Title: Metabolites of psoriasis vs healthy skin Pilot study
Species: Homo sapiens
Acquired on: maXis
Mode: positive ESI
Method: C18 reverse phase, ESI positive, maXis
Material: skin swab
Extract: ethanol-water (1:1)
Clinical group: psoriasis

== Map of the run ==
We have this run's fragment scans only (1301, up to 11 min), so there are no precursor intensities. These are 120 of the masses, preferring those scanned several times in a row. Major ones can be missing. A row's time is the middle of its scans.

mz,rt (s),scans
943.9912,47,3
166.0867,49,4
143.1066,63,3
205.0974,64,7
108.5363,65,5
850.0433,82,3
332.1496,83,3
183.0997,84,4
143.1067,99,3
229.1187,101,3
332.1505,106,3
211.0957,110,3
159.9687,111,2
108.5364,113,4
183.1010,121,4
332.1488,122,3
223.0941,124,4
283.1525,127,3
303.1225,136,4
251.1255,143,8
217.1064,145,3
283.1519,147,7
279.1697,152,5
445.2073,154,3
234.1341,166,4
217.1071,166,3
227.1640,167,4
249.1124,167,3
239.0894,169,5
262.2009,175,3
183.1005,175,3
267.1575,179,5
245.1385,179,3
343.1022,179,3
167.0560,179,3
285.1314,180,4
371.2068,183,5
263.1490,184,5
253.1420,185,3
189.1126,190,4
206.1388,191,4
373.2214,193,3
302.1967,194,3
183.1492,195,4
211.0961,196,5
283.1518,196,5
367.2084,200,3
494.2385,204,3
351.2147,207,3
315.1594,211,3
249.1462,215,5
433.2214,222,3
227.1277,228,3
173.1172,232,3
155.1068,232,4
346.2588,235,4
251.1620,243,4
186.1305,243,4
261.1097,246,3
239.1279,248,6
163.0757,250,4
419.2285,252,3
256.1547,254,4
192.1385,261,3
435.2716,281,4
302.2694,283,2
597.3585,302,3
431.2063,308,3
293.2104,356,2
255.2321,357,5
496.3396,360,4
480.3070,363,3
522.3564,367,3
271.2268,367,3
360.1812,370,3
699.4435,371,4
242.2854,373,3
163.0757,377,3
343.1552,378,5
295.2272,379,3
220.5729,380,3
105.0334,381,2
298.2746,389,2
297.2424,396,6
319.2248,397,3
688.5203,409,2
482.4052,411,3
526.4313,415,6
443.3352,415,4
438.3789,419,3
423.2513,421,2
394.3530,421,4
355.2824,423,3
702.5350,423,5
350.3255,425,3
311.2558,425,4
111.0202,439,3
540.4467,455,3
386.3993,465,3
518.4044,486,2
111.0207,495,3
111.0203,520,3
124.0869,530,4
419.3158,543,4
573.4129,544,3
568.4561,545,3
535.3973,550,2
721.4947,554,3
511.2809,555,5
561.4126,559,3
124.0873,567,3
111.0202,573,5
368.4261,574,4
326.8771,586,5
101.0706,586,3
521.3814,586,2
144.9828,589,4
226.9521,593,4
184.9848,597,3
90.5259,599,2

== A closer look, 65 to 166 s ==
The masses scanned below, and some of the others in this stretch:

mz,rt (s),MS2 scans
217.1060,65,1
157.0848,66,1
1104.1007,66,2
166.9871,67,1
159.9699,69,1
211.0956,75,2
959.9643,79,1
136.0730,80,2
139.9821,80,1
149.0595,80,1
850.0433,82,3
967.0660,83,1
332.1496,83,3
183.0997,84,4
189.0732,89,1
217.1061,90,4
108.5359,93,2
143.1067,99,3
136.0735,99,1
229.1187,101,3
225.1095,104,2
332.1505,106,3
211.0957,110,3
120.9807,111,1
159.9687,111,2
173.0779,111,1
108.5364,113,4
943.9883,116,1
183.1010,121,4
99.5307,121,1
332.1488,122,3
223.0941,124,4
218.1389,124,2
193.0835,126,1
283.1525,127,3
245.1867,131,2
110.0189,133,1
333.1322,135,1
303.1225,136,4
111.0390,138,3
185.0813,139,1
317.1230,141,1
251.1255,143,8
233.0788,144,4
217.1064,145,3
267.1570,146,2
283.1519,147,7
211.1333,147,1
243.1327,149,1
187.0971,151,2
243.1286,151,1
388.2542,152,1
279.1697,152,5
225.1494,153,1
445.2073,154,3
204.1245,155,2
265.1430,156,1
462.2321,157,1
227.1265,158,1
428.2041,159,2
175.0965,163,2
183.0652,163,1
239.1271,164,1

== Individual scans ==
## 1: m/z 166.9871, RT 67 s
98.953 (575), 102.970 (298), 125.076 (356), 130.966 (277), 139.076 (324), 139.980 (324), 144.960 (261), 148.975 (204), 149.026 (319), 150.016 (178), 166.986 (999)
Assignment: Reads as inorganic or metal-containing ion. Confidence 0.65.

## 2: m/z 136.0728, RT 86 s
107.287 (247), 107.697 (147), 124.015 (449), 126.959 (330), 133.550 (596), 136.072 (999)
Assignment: Best ion formula, uncertain: C6H11NNaO+. Another ion of the same compound would help confirm this. Much of the strong signal is not assigned to this ion.

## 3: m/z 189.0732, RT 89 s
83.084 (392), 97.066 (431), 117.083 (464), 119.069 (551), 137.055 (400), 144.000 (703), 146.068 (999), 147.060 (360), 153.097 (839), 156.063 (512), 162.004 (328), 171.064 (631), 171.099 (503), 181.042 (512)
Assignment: Mass differences fit HCl to 153.097, HNCO to 146.068.

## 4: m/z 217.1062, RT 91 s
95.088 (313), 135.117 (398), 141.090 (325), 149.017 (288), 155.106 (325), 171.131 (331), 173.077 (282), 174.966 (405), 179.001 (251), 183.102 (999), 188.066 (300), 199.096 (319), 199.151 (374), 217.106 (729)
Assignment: Best ion formula, uncertain: C10H17O5+. This scan alone may not settle the call.

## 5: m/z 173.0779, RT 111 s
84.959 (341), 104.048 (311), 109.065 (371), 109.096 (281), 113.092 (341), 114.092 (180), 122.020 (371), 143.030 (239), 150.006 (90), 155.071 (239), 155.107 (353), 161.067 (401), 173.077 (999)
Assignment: Not annotated.

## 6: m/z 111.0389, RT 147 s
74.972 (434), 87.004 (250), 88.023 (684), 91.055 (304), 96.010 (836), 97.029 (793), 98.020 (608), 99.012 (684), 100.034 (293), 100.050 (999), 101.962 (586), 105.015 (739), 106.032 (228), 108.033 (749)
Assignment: No confident match or formula.

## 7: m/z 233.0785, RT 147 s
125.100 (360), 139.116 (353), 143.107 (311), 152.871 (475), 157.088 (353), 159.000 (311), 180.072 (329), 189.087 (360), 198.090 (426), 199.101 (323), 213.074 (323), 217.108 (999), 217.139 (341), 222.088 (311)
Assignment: Best ion formula, uncertain: C11H14NaO4+. Another ion of the same compound would help confirm this. Much of the strong signal is not assigned to this ion.

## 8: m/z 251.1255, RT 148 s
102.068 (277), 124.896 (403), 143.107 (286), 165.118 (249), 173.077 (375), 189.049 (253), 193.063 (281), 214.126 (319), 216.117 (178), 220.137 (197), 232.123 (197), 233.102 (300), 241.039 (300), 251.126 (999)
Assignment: Best ion formula, uncertain: C12H20NaO4+. This scan alone may not settle the call. Much of the strong signal is not assigned to this ion.

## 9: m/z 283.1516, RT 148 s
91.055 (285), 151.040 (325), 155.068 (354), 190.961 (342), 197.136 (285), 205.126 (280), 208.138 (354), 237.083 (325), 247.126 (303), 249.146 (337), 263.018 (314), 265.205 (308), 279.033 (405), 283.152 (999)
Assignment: By mass alone: 91.055 C7H7+. Possible markers: 91.055 (benzyl or tropylium).

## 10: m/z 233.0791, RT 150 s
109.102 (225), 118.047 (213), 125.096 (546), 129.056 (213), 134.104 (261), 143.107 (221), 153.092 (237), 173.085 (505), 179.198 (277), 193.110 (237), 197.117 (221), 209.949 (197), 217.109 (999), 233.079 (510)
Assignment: Best ion formula, uncertain: C11H14NaO4+. Another ion of the same compound would help confirm this. Much of the strong signal is not assigned to this ion.

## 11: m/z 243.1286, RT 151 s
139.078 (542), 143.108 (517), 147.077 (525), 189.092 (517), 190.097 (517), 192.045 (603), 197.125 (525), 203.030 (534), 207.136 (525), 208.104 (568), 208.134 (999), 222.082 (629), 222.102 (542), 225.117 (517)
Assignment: Mass differences fit H2O to 225.117.

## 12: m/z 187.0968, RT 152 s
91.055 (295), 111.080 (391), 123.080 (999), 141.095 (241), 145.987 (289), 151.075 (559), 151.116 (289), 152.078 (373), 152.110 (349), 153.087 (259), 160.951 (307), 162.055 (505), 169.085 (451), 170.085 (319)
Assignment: Best ion formula, uncertain: C9H15O4+. Much of the strong signal is not assigned to this ion.

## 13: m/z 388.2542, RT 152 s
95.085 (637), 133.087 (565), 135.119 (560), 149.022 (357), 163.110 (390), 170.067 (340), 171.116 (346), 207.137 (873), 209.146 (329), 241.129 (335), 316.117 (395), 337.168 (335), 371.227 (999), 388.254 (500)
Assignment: [M+NH4]+ of C16H34O9; best candidate, uncertain: Octaethylene glycol, OCCOCCOCCOCCOCCOCCOCCOCCO.

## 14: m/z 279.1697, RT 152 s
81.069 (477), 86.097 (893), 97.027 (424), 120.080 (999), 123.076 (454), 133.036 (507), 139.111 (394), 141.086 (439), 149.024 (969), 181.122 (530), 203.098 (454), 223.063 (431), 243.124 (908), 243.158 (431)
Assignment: By mass alone: 86.097 C5H12N+. Possible markers: 86.097 (leucine or isoleucine immonium).

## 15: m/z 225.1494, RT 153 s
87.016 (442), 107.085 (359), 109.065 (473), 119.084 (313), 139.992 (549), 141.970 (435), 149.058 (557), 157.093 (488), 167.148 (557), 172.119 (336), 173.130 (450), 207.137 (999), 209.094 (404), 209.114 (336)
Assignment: Best ion formula, uncertain: C13H21O3+. Much of the strong signal is not assigned to this ion.

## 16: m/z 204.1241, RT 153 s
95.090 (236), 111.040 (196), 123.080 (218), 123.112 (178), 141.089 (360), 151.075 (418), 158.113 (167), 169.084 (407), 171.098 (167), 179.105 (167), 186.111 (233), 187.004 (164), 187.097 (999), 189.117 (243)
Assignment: Best ion formula, uncertain: C9H18NO4+.

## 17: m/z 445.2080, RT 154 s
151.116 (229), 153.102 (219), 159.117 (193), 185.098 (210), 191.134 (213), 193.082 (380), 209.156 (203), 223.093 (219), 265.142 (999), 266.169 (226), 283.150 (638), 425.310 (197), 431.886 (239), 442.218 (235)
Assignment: Ion formula C21H33O10+; adduct and structure open. This scan alone may not settle the call. Much of the strong signal is not assigned to this ion.

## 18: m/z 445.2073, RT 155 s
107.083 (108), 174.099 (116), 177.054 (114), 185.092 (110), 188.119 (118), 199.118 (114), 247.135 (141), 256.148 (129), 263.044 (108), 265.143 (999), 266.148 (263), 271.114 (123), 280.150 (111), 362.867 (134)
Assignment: C21H33O10+; most likely C21H32O10 as [M+H]+. No structure assigned.

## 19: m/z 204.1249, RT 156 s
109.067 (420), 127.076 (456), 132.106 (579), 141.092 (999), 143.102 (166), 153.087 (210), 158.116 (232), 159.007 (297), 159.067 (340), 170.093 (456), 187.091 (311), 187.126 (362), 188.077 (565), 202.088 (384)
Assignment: Mass differences fit C2H7N to 159.067. By mass alone: 127.076 C7H11O2+.

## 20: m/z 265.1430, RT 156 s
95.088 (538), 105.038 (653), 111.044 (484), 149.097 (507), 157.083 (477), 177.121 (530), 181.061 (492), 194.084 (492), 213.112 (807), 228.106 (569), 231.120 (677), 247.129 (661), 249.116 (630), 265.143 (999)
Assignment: Best ion formula, uncertain: C15H21O4+. May be an in-source fragment. Much of the strong signal is not assigned to this ion.

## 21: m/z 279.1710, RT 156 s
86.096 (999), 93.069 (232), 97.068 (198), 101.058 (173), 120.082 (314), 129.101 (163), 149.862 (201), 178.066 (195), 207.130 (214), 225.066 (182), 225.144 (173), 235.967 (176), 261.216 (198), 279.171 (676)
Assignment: C15H23N2O3+; most likely C15H22N2O3 as [M+H]+. No structure assigned.

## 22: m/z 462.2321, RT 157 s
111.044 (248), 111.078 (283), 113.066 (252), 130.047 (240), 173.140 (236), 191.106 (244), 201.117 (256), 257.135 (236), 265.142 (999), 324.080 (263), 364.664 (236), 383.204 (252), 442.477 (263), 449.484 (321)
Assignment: Appears at about the same time as scan 18, and the two masses fit one molecule, C21H32O10, as [M+H]+ there and [M+NH4]+ here. That would make the ion C21H36NO10+.

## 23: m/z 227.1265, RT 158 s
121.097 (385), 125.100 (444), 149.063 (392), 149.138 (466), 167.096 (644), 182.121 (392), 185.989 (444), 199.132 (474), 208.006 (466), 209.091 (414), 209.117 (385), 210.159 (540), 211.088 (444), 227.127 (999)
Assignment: Mass differences fit CO to 199.132. By mass alone: 121.097 C4H13N2O2+.

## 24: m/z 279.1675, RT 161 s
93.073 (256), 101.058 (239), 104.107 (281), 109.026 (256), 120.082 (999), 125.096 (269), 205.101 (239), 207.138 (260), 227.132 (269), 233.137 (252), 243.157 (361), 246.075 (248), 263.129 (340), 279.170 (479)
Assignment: By mass alone: 125.096 C8H13O+, 104.107 C5H14NO+. Possible markers: 104.107 (choline).

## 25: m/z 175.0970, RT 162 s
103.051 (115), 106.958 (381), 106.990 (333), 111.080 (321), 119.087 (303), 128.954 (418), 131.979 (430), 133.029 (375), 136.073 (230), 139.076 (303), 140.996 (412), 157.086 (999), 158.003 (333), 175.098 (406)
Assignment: Best ion formula, uncertain: C8H15O4+. Much of the strong signal is not assigned to this ion.

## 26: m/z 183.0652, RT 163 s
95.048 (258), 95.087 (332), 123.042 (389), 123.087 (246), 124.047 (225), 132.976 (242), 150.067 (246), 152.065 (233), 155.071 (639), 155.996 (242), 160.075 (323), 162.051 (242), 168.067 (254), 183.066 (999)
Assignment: Best ion formula, uncertain: C9H11O4+. Much of the strong signal is not assigned to this ion.

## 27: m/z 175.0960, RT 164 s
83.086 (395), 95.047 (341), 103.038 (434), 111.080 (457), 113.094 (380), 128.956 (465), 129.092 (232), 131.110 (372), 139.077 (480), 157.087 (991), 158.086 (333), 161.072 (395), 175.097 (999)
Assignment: Ion formula C8H15O4+; adduct and structure open. This scan alone may not settle the call.

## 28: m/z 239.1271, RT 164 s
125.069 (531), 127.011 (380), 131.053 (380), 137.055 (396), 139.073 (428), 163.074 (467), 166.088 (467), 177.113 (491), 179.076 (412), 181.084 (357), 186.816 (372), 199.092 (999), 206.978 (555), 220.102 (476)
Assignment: Best ion formula, uncertain: C13H19O4+. The call may need more than this one scan. Much of the strong signal is not assigned to this ion.

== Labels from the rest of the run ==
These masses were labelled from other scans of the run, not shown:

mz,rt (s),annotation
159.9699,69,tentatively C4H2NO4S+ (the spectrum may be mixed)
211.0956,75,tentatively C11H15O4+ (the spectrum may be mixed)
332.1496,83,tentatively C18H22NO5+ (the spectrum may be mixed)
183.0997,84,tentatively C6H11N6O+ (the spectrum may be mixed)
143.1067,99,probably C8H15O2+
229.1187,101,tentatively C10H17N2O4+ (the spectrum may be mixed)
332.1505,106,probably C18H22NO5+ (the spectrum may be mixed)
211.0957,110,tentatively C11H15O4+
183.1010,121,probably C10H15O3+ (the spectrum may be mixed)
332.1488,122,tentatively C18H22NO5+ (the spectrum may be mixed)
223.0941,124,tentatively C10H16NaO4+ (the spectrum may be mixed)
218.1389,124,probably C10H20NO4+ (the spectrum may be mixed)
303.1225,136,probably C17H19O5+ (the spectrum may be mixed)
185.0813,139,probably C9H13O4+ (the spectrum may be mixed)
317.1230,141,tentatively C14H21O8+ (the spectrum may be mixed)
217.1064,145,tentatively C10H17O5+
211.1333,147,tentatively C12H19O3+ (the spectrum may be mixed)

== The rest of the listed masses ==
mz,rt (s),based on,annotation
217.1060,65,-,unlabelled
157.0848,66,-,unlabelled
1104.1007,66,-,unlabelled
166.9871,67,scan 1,probably an inorganic or metal-containing ion
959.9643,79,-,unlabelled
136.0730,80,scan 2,tentatively C6H11NNaO+ (the spectrum may be mixed)
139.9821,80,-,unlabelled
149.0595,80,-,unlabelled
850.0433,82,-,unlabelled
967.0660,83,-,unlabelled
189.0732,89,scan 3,unlabelled
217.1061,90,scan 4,tentatively C10H17O5+
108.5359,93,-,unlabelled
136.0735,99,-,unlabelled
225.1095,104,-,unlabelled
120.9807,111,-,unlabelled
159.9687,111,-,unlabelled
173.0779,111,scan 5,unlabelled
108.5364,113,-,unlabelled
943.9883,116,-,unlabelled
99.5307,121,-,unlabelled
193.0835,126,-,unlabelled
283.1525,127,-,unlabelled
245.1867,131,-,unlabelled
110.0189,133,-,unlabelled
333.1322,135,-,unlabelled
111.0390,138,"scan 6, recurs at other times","unlabelled (perhaps background, or a peak's tail)"
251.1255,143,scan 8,tentatively C12H20NaO4+ (the spectrum may be mixed)
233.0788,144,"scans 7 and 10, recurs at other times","tentatively C11H14NaO4+ (the spectrum may be mixed) (perhaps background, or a peak's tail)"
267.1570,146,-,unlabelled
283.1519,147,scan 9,unlabelled
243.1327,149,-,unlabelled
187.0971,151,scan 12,tentatively C9H15O4+ (the spectrum may be mixed)
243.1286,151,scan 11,unlabelled
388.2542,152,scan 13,"tentatively Octaethylene glycol, C16H34O9 [M+NH4]+, usually a lab contaminant"
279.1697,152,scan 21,probably C15H22N2O3 [M+H]+
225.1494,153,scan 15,tentatively C13H21O3+ (the spectrum may be mixed)
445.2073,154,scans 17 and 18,probably C21H32O10 [M+H]+
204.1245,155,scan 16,tentatively C9H18NO4+
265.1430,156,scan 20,tentatively C15H21O4+ (the spectrum may be mixed)
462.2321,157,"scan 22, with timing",probably [M+NH4]+ of the molecule that gives 445.2073 (C21H32O10)
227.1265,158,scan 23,unlabelled
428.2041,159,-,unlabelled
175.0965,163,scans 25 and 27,tentatively C8H15O4+ (the spectrum may be mixed)
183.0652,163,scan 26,tentatively C9H11O4+ (the spectrum may be mixed)
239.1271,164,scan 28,tentatively C13H19O4+ (the spectrum may be mixed)

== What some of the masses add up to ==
- At 154 s, 2 masses probably come from one molecule, C21H32O10: 445.2073 [M+H]+ and 462.2321 [M+NH4]+.